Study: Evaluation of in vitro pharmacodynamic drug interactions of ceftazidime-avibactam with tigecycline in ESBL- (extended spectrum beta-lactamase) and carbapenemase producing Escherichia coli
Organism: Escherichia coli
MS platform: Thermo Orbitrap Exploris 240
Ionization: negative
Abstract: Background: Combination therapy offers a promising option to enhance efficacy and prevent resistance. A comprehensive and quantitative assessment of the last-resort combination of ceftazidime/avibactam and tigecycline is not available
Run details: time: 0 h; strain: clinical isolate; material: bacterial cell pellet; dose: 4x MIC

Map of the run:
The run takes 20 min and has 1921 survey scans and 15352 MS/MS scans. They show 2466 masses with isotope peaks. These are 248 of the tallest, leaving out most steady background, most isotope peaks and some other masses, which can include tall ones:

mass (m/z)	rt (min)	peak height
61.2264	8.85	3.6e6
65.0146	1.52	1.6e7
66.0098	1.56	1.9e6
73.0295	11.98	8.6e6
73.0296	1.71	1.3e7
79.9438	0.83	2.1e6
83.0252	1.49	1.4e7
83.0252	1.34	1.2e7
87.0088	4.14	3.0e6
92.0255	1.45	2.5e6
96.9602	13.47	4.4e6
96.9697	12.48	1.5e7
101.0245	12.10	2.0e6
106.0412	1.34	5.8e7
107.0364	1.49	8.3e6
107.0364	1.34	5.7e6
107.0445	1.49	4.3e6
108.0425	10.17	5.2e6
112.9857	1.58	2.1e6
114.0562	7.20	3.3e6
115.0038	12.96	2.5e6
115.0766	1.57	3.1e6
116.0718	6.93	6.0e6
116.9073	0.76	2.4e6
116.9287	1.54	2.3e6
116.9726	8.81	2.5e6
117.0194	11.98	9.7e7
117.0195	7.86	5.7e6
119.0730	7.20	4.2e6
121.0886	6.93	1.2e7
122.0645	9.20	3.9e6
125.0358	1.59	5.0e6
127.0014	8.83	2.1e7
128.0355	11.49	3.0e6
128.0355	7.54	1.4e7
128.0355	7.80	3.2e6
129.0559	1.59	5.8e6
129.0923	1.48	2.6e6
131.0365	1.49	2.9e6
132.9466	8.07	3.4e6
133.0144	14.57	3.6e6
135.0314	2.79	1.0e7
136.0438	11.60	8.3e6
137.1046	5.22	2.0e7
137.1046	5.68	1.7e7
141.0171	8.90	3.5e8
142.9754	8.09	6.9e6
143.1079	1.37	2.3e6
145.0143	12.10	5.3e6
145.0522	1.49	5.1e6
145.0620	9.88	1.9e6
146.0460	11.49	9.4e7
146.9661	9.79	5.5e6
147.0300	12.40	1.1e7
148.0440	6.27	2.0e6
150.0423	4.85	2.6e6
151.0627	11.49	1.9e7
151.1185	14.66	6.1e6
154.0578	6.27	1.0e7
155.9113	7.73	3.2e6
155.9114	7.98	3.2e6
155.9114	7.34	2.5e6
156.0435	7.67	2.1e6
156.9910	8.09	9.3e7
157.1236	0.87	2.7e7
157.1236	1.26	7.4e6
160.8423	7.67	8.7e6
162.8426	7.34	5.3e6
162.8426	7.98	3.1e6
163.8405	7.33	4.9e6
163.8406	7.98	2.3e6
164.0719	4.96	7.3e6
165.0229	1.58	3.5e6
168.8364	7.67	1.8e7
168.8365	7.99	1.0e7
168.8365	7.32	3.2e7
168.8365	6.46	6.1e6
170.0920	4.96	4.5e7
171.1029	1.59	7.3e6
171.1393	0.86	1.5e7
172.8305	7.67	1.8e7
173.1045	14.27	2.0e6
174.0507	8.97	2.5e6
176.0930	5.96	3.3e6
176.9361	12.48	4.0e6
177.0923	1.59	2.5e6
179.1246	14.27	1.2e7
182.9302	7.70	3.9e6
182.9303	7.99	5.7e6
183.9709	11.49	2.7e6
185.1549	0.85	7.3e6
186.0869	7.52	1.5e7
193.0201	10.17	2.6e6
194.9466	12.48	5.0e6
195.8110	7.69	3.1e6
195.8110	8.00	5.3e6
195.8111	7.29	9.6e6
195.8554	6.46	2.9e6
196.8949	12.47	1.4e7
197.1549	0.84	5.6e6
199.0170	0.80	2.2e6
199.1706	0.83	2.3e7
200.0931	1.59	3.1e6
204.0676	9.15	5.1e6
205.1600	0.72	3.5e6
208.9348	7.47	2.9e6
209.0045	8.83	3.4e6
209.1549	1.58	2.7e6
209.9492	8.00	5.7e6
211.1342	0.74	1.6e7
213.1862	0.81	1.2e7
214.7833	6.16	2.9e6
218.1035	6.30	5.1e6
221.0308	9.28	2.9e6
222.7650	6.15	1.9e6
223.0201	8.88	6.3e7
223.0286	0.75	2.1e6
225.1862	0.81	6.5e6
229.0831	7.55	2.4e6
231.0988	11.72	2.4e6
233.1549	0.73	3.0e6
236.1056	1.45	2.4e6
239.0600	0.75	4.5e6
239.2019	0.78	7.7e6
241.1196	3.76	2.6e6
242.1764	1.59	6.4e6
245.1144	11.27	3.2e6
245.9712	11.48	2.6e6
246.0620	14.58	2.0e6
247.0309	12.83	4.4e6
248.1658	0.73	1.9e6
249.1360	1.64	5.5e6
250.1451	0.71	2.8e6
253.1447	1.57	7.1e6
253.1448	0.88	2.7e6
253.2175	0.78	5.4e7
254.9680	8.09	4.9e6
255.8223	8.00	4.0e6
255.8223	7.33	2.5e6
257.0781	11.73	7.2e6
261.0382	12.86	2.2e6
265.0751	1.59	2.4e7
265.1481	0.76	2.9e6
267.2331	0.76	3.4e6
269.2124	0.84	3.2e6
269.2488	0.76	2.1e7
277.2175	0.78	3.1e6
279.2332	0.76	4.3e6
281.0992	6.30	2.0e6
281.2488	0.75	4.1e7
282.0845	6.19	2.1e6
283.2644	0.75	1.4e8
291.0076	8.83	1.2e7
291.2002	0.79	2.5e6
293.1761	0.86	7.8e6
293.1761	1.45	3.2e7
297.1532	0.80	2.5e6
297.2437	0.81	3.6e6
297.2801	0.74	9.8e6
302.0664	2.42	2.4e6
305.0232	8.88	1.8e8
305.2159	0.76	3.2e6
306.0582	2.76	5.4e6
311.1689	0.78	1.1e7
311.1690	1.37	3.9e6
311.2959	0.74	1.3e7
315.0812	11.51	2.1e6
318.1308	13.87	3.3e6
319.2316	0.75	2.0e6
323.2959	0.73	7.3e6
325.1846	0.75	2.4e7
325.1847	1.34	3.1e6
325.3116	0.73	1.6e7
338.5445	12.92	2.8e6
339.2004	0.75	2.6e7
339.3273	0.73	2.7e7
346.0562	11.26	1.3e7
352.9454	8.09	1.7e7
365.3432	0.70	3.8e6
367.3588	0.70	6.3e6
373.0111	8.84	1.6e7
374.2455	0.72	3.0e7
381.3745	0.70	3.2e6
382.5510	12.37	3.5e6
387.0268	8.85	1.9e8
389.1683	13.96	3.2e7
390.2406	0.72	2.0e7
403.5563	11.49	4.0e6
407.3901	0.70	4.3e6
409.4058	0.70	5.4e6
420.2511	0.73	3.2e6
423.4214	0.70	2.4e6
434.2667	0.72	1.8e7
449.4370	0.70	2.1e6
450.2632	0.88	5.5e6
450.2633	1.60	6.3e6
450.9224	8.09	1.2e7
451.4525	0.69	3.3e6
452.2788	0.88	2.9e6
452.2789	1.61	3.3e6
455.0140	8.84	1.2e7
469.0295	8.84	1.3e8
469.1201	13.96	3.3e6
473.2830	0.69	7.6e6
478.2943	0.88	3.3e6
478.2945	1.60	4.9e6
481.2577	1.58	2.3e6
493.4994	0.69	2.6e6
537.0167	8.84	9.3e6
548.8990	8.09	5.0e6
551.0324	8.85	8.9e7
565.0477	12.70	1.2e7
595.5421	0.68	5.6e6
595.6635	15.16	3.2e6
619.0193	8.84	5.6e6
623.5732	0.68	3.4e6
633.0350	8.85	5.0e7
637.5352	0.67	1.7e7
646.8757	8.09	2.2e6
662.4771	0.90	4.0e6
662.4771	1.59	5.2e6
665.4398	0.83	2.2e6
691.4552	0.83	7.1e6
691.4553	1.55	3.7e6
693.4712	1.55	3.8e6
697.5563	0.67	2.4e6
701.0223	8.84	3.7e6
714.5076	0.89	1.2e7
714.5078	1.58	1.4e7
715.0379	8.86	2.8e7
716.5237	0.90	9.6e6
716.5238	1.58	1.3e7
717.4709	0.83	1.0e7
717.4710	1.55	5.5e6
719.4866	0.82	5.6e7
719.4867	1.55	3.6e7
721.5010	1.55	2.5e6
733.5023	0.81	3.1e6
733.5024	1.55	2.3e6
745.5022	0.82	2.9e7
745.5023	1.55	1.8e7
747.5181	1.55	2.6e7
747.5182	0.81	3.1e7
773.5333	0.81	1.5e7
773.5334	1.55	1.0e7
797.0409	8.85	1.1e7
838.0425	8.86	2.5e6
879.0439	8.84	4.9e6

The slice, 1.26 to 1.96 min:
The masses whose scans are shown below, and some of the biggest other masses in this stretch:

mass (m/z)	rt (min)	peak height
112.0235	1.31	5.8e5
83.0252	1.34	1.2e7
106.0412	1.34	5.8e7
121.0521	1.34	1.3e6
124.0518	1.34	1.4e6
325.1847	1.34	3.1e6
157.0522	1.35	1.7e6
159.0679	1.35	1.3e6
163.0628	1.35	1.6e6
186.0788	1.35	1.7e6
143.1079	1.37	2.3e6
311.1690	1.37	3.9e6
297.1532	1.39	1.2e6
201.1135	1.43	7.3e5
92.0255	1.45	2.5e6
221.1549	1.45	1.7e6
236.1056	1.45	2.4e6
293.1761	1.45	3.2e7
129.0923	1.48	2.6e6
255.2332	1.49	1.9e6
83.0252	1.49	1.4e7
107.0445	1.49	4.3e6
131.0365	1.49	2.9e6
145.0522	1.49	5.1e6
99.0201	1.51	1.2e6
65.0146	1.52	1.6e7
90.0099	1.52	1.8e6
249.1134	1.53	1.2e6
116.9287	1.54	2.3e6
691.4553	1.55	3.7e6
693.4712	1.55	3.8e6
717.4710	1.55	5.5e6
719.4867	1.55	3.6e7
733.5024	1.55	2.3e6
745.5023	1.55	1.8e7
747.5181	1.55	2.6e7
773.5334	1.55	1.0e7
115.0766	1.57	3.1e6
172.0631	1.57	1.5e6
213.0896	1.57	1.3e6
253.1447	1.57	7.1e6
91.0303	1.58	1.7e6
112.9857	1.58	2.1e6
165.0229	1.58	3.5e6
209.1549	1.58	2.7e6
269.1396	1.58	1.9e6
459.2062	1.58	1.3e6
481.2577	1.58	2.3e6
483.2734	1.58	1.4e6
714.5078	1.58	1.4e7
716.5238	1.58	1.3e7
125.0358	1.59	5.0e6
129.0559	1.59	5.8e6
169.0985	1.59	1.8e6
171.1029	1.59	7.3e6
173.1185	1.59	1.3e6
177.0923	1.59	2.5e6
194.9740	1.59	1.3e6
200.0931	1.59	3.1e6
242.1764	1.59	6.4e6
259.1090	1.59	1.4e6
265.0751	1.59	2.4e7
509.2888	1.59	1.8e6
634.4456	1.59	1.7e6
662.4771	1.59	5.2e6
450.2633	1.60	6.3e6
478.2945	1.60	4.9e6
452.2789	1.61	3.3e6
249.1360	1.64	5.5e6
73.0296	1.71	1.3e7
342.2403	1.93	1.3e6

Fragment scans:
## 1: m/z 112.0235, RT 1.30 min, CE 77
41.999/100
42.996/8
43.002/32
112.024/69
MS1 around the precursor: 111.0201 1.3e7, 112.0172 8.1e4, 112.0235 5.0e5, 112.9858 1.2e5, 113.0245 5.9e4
The ion is C4H3N2O2-. The selected precursor is its M+1 isotope peak.

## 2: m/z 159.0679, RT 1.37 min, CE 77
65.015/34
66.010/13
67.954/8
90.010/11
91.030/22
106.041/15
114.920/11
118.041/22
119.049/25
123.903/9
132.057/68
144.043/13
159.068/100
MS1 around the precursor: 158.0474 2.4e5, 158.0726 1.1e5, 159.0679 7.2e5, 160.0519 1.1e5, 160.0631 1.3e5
The ion is C8H7N4-.
Annotated peaks: 65.015: C3HN2- loss of C5H6N2 | 90.010: C4N3- loss of C4H7N | 91.030: C5H3N2- loss of C3H4N2 | 106.041: C5H4N3- loss of C3H3N | 118.041: C6H4N3- loss of C2H3N | 119.049: C6H5N3-• | 132.057: C7H6N3- loss of HCN | 144.043: C7H4N4-• | 159.068: C8H7N4- precursor

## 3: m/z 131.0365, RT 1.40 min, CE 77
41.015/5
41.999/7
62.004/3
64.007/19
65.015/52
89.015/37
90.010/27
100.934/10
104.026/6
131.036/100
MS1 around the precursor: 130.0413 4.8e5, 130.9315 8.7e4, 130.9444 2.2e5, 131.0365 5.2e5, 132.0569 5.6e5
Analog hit: Purine | c1ncc2[nH]cnc2n1 | [M-H]- | delta +12.0000 | +C. So [M-H]- of C6H4N4. The scaffold is a hypothesis.
Annotated peaks: 62.004: C4N- loss of C2H3N3 | 64.007: C3N2-• | 65.015: C3HN2- loss of C3H2N2 | 90.010: C4N3- loss of C2H3N | 131.036: C6H3N4- precursor

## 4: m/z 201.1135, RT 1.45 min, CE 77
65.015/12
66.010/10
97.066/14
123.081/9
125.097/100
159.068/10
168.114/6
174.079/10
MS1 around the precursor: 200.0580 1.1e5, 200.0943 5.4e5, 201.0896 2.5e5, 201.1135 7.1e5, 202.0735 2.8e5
The ion is C10H17O4-.
Annotated peaks: 97.066: C6H9O- | 123.081: C8H11O- loss of C2H6O3 | 125.097: C8H13O- loss of C2H4O3
Chance of each structure for C10H18O4 [M-H]-: COC(=O)CCCCCCCC(=O)O, p=0.48 | something else, p=0.52

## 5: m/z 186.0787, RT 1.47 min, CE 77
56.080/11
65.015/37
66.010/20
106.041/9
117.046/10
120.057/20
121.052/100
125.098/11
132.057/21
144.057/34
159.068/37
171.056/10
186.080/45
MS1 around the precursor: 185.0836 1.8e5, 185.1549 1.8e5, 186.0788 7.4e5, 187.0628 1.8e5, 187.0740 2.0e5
C9H8N5-; most likely C9H9N5 as [M-H]-. No structure assigned.
Annotated peaks: 65.015: C3HN2- | 106.041: C5H4N3- loss of C4H4N2 | 117.046: C7H5N2- loss of C2H3N3 | 120.057: C6H6N3- loss of C3H2N2 | 121.052: C5H5N4- loss of C4H3N | 132.057: C7H6N3- loss of C2H2N2 | 144.057: C8H6N3- loss of CH2N2 | 159.068: C8H7N4- loss of HCN | 186.080: C9H8N5- precursor

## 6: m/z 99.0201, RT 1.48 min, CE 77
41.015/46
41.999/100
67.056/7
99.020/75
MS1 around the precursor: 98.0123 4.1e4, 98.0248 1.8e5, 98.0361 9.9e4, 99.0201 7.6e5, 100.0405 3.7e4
The ion is C3H3N2O2-.
Annotated peaks: 41.999: CNO- loss of C2H3NO | 99.020: C3H3N2O2- precursor
Chance of each structure for C3H4N2O2 [M-H]-: Hydantoin, O=C1CNC(=O)N1, p=0.37 | 6-oxa-1,4-diazabicyclo[3.1.0]hex-2-en-5-ol, OC12NC=CN1O2, p=0.05 | something else, p=0.58

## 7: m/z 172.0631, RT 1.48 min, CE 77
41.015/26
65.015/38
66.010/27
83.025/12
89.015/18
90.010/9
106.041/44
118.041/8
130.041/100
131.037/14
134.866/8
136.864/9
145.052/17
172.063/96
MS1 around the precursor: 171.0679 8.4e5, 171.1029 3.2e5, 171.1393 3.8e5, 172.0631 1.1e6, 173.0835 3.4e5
The ion is C8H6N5-.
Annotated peaks: 65.015: C3HN2- | 90.010: C4N3- loss of C4H6N2 | 106.041: C5H4N3- loss of C3H2N2 | 118.041: C6H4N3- loss of C2H2N2 | 130.041: C7H4N3- loss of CH2N2 | 145.052: C7H5N4- loss of HCN | 172.063: C8H6N5- precursor

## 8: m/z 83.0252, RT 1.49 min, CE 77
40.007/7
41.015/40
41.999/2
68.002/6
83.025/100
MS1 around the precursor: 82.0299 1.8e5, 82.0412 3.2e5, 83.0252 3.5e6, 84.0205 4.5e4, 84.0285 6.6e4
C3H3N2O-; most likely C3H4N2O as [M-H]-. No structure assigned.
Annotated peaks: 41.999: CNO- loss of C2H3N | 68.002: C2N2O-• | 83.025: C3H3N2O- precursor
Chance of each structure for C3H4N2O [M-H]-: N-cyanoacetamide, CC(=O)NC#N, p=0.43 | something else, p=0.57

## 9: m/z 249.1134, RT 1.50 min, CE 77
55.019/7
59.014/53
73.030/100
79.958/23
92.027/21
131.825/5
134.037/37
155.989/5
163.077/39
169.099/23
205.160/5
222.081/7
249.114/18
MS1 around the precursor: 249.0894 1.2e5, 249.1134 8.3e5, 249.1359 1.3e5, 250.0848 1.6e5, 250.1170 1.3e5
C14H17O4-; most likely C14H18O4 as [M-H]-. No structure assigned.
Annotated peaks: 55.019: C3H3O- | 59.014: C2H3O2- | 73.030: C3H5O2- | 92.027: C6H4O-• | 134.037: C8H6O2-• | 163.077: C10H11O2- loss of C4H6O2 | 249.114: C14H17O4- precursor
Chance of each structure for C14H18O4 [M-H]-: CCOc1ccc(C(=O)CCC(C)C(=O)O)cc1 (in silico), p=0.13 | something else, p=0.87

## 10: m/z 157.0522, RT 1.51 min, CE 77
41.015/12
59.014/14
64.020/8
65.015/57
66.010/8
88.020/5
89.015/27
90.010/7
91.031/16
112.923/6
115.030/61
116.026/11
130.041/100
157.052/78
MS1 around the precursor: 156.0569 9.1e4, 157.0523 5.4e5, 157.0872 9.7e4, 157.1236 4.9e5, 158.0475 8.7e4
C8H5N4-; most likely C8H6N4 as [M-H]-. No structure assigned.
Annotated peaks: 64.020: C4H2N- loss of C4H3N3 | 65.015: C3HN2- loss of C5H4N2 | 90.010: C4N3- loss of C4H5N | 91.031: C5H3N2- loss of C3H2N2 | 130.041: C7H4N3- loss of HCN | 157.052: C8H5N4- precursor
Chance of each structure for C8H6N4 [M-H]-: [3-(cyanoamino)phenyl]cyanamide, N#CNc1cccc(NC#N)c1, p=0.34 | 1H-benzimidazol-2-ylcyanamide, N#CNc1nc2ccccc2[nH]1, p=0.11 | 2-amino-3H-benzimidazole-5-carbonitrile, N#Cc1ccc2nc(N)[nH]c2c1, p=0.04 | [2-(cyanoamino)phenyl]cyanamide, N#CNc1ccccc1NC#N, p=0.04 | something else, p=0.47

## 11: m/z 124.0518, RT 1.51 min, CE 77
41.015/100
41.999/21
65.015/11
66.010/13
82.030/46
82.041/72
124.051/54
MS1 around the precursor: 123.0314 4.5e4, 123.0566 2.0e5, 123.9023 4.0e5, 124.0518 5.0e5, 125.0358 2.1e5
The ion is C5H6N3O-.
Annotated peaks: 41.999: CNO- loss of C4H6N2 | 65.015: C3HN2- loss of C2H5NO | 82.030: C4H4NO- loss of CH2N2 | 82.041: C3H4N3- loss of C2H2O | 124.051: C5H6N3O- precursor

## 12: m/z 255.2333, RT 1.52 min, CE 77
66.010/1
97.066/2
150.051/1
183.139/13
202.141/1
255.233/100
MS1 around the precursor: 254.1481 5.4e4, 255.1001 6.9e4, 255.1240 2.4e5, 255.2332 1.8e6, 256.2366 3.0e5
The ion is C16H31O2-. Possibly formed in the source.
Annotated peaks: 97.066: C6H9O- | 183.139: C11H19O2- loss of C5H12 | 255.233: C16H31O2- precursor

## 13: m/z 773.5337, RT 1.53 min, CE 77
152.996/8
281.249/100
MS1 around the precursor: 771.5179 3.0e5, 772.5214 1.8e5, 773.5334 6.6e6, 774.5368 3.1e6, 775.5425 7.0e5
The fragments point to phosphatidylglycerol (or its isomer BMP): PG 18:1_18:1, C42H79O10P, [M-H]-.
Annotated peaks: 152.996: C3H6O5P- | 281.249: C18H33O2-

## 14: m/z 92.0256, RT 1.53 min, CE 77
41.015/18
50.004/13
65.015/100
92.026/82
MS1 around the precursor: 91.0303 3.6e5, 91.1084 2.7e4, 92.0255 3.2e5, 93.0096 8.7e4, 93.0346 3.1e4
C4H2N3-; most likely C4H3N3 as [M-H]-. No structure assigned.
Annotated peaks: 50.004: C3N- loss of CH2N2 | 65.015: C3HN2- loss of HCN | 92.026: C4H2N3- precursor

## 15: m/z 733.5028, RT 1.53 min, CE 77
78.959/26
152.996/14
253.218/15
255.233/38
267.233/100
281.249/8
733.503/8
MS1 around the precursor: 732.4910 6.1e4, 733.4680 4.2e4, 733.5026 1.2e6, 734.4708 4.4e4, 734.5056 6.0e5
PG 16:0_17:1, C39H75O10P, [M-H]-; phosphatidylglycerol (or its isomer BMP) by its class-specific fragments.
Annotated peaks: 78.959: O3P- | 152.996: C3H6O5P- | 253.218: C16H29O2- | 255.233: C16H31O2- | 267.233: C17H31O2- | 281.249: C18H33O2- | 733.503: C39H74O10P- precursor

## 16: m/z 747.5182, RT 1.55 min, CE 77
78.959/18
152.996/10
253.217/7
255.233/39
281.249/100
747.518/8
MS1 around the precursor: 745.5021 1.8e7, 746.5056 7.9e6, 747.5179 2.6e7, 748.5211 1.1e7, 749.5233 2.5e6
The fragments point to phosphatidylglycerol (or its isomer BMP): PG 16:0_18:1, C40H77O10P, [M-H]-.
Annotated peaks: 78.959: O3P- | 152.996: C3H6O5P- | 253.217: C16H29O2- | 255.233: C16H31O2- | 281.249: C18H33O2- | 747.518: C40H76O10P- precursor

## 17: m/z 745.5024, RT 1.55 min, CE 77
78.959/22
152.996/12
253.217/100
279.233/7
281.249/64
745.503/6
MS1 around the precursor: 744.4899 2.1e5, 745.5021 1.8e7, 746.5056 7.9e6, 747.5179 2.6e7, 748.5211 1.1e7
phosphatidylglycerol (or its isomer BMP); PG 16:1_18:1; C40H75O10P; [M-H]-.
Annotated peaks: 78.959: O3P- | 152.996: C3H6O5P- | 253.217: C16H29O2- | 279.233: C18H31O2- | 281.249: C18H33O2- | 745.503: C40H74O10P- precursor

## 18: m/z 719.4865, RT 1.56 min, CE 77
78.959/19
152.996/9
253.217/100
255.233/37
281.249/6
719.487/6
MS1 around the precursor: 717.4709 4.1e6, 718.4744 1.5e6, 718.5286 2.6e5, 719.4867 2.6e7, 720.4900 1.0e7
phosphatidylglycerol (or its isomer BMP); PG 16:0_16:1; C38H73O10P; [M-H]-.
Annotated peaks: 78.959: O3P- | 152.996: C3H6O5P- | 253.217: C16H29O2- | 255.233: C16H31O2- | 281.249: C18H33O2- | 719.487: C38H72O10P- precursor

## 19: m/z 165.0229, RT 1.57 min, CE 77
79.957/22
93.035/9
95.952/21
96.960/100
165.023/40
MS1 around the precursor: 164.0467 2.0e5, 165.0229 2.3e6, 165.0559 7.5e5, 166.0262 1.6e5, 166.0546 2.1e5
The ion is C5H9O4S-. Likely class: Organic sulfuric acids and derivatives.
Annotated peaks: 96.960: HO4S- loss of C5H8 | 165.023: C5H9O4S- precursor

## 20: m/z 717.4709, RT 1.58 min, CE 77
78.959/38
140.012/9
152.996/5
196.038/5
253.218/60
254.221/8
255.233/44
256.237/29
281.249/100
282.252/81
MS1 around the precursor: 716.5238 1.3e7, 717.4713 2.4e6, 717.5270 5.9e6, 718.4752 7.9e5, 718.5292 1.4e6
C38H70O10P-; most likely C38H71O10P as [M-H]-. No structure assigned. Likely class: Glycerophospholipids.
Annotated peaks: 78.959: O3P- | 152.996: C3H6O5P- | 253.218: C16H29O2- | 255.233: C16H31O2- | 281.249: C18H33O2-

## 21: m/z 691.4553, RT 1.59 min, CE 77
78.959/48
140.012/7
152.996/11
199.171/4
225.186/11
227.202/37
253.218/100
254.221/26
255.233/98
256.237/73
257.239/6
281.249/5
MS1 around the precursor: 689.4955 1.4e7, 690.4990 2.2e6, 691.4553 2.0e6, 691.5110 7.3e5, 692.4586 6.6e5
The fragments point to phosphatidylglycerol (or its isomer BMP): PG 14:0_16:1, C36H69O10P, [M-H]-.
Annotated peaks: 78.959: O3P- | 152.996: C3H6O5P- | 199.171: C12H23O2- | 225.186: C14H25O2- | 227.202: C14H27O2- | 253.218: C16H29O2- | 255.233: C16H31O2- | 281.249: C18H33O2-

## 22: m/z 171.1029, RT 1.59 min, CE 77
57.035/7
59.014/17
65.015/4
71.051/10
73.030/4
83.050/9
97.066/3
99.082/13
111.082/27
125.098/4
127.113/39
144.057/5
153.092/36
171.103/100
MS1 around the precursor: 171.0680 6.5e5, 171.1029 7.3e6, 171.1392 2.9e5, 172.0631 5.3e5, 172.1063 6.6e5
The ion is C9H15O3-.
Annotated peaks: 57.035: C3H5O- | 59.014: C2H3O2- | 71.051: C4H7O- | 73.030: C3H5O2- loss of C6H10O | 83.050: C5H7O- loss of C4H8O2 | 97.066: C6H9O- loss of C3H6O2 | 99.082: C6H11O- loss of C3H4O2 | 111.082: C7H11O- loss of C2H4O2 | 125.098: C8H13O- loss of CH2O2 | 127.113: C8H15O- loss of CO2 | 153.092: C9H13O2- loss of H2O | 171.103: C9H15O3- precursor

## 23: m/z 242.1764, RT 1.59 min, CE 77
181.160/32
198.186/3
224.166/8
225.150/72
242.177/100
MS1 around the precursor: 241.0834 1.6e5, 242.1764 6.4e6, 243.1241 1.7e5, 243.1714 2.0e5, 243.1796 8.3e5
C13H24NO3-; most likely C13H25NO3 as [M-H]-. No structure assigned. Likely class: Fatty Acyls.
Annotated peaks: 181.160: C12H21O- loss of CH3NO2 | 198.186: C12H24NO- loss of CO2 | 224.166: C13H22NO2- loss of H2O | 225.150: C13H21O3- loss of NH3 | 242.177: C13H24NO3- precursor
Chance of each structure for C13H25NO3 [M-H]-: 13-amino-13-oxotridecanoic acid, NC(=O)CCCCCCCCCCCC(=O)O (in silico), p=0.17 | something else, p=0.83

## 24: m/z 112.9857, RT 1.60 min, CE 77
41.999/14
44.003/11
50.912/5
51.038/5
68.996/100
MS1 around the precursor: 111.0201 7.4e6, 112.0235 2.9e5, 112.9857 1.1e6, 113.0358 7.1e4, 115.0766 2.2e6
[M-H]- of C2HF3O2; best candidate, uncertain: Trifluoroacetic acid, O=C(O)C(F)(F)F.
Annotated peaks: 68.996: CF3- loss of CO2
Chance of each structure for C2HF3O2 [M-H]-: Trifluoroacetic acid, O=C(O)C(F)(F)F, p=0.52 | 2,2-difluoro-2-hydroxyacetyl fluoride, O=C(F)C(O)(F)F, p=0.11 | 3,3,4-trifluorodioxetane, FC1OOC1(F)F, p=0.05 | something else, p=0.32

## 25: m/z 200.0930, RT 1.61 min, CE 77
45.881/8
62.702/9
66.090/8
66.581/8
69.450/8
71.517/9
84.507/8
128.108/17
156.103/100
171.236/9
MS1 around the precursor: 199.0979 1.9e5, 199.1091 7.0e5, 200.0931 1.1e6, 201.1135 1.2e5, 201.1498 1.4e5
C9H14NO4-; most likely C9H15NO4 as [M-H]-. No structure assigned.
Annotated peaks: 128.108: C7H14NO- loss of C2O3 | 156.103: C8H14NO2- loss of CO2
Chance of each structure for C9H15NO4 [M-H]-: 4-methyl-2-(2-oxopropanoylamino)pentanoic acid, CC(=O)C(=O)NC(CC(C)C)C(=O)O, p=0.10 | something else, p=0.90

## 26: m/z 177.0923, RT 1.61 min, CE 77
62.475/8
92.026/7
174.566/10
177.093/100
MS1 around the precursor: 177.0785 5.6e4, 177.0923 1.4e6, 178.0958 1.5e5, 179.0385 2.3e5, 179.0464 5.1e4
The ion is C11H13O2-. A better scan would help confirm this.

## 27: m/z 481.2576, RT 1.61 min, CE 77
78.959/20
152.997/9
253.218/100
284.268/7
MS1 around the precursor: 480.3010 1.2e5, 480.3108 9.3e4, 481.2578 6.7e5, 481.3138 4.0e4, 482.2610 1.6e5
Likely the lipid LPG 16:1 (C22H43O9P, [M-H]-).
Annotated peaks: 78.959: O3P- | 152.997: C3H6O5P- | 253.218: C16H29O2-

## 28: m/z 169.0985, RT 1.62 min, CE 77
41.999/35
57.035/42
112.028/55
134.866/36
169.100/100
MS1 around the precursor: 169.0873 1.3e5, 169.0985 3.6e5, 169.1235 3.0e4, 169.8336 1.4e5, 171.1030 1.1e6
C8H13N2O2-; most likely C8H14N2O2 as [M-H]-. No structure assigned.
Annotated peaks: 41.999: CNO- | 57.035: C3H5O- | 112.028: C4H4N2O2-• | 169.100: C8H13N2O2- precursor

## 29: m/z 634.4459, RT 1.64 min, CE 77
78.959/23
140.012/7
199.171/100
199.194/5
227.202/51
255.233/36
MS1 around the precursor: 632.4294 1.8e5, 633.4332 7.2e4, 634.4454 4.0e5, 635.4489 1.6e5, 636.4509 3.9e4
Fragments are those of a phosphatidylethanolamine. Mass fits PE 28:0, C33H66NO8P, as [M-H]-. Only the total of carbons and double bonds is known.
Annotated peaks: 78.959: O3P- | 140.012: C2H7NO4P- | 199.171: C12H23O2- | 227.202: C14H27O2- | 255.233: C16H31O2-

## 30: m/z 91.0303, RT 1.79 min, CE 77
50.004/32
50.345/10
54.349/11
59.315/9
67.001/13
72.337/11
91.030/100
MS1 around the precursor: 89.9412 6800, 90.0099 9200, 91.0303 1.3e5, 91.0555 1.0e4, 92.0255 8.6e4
The ion is C5H3N2-. A better scan would help confirm this.

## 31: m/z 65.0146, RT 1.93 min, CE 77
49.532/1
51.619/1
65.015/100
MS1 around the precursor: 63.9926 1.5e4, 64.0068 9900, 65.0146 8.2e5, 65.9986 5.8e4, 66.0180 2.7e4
The ion is C3HN2-. A better scan would help confirm this.

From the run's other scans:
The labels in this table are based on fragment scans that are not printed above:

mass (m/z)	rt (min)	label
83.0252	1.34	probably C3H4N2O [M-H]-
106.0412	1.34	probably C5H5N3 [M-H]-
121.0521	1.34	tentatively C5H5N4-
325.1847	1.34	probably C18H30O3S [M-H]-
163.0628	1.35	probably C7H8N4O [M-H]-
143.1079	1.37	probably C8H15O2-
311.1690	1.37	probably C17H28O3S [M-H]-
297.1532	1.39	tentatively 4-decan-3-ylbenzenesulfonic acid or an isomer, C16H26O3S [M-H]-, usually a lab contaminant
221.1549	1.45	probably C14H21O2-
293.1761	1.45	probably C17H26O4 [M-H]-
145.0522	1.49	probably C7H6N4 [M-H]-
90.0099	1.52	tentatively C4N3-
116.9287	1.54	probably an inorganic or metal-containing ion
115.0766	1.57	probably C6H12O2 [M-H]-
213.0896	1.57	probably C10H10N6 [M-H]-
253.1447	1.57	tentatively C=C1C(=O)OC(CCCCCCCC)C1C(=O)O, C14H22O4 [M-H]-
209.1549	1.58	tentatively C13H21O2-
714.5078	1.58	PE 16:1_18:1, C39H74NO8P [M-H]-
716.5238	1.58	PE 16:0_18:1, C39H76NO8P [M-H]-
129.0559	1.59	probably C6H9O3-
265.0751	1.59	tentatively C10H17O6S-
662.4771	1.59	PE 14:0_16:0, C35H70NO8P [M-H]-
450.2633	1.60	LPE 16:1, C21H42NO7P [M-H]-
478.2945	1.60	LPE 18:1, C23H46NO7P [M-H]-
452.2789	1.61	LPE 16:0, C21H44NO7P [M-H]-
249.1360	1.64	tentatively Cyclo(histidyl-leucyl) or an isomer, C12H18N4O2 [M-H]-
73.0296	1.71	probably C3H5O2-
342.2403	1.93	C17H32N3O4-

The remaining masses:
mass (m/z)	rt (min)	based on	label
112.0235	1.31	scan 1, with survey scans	probably an isotope peak of 111.0201
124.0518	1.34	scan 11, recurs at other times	C5H6N3O- (perhaps background, or a peak's tail)
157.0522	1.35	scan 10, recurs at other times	probably C8H6N4 [M-H]- (perhaps background, or a peak's tail)
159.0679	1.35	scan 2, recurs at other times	C8H7N4- (perhaps background, or a peak's tail)
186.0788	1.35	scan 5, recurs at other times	probably C9H9N5 [M-H]- (perhaps background, or a peak's tail)
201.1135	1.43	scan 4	C10H17O4-
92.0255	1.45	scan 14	probably C4H3N3 [M-H]-
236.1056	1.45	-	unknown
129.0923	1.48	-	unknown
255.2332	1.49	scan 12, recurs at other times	C16H31O2- (perhaps background, or a peak's tail)
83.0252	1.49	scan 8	probably C3H4N2O [M-H]-
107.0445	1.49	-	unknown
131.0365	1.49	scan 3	probably C6H4N4 [M-H]-
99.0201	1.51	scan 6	C3H3N2O2-
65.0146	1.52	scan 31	probably C3HN2-
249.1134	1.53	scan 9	probably C14H18O4 [M-H]-
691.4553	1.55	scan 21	PG 14:0_16:1 or its isomer BMP, C36H69O10P [M-H]-
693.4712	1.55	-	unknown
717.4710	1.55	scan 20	probably C38H71O10P [M-H]-
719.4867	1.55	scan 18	PG 16:0_16:1 or its isomer BMP, C38H73O10P [M-H]-
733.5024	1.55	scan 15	PG 16:0_17:1 or its isomer BMP, C39H75O10P [M-H]-
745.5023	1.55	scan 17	PG 16:1_18:1 or its isomer BMP, C40H75O10P [M-H]-
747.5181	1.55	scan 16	PG 16:0_18:1 or its isomer BMP, C40H77O10P [M-H]-
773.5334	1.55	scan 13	PG 18:1_18:1 or its isomer BMP, C42H79O10P [M-H]-
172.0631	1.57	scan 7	C8H6N5-
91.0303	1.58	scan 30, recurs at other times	probably C5H3N2- (perhaps background, or a peak's tail)
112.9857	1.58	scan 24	tentatively Trifluoroacetic acid, C2HF3O2 [M-H]-, usually a lab contaminant
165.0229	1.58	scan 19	C5H9O4S-
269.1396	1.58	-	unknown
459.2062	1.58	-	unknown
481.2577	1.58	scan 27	likely LPG 16:1, C22H43O9P [M-H]-
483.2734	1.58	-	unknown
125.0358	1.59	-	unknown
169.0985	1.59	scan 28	probably C8H14N2O2 [M-H]-
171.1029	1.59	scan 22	C9H15O3-
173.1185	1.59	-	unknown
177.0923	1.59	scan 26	probably C11H13O2-
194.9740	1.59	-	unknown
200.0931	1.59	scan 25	probably C9H15NO4 [M-H]-
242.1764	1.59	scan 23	probably C13H25NO3 [M-H]-
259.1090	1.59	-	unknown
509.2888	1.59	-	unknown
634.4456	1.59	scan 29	PE 28:0, C33H66NO8P [M-H]-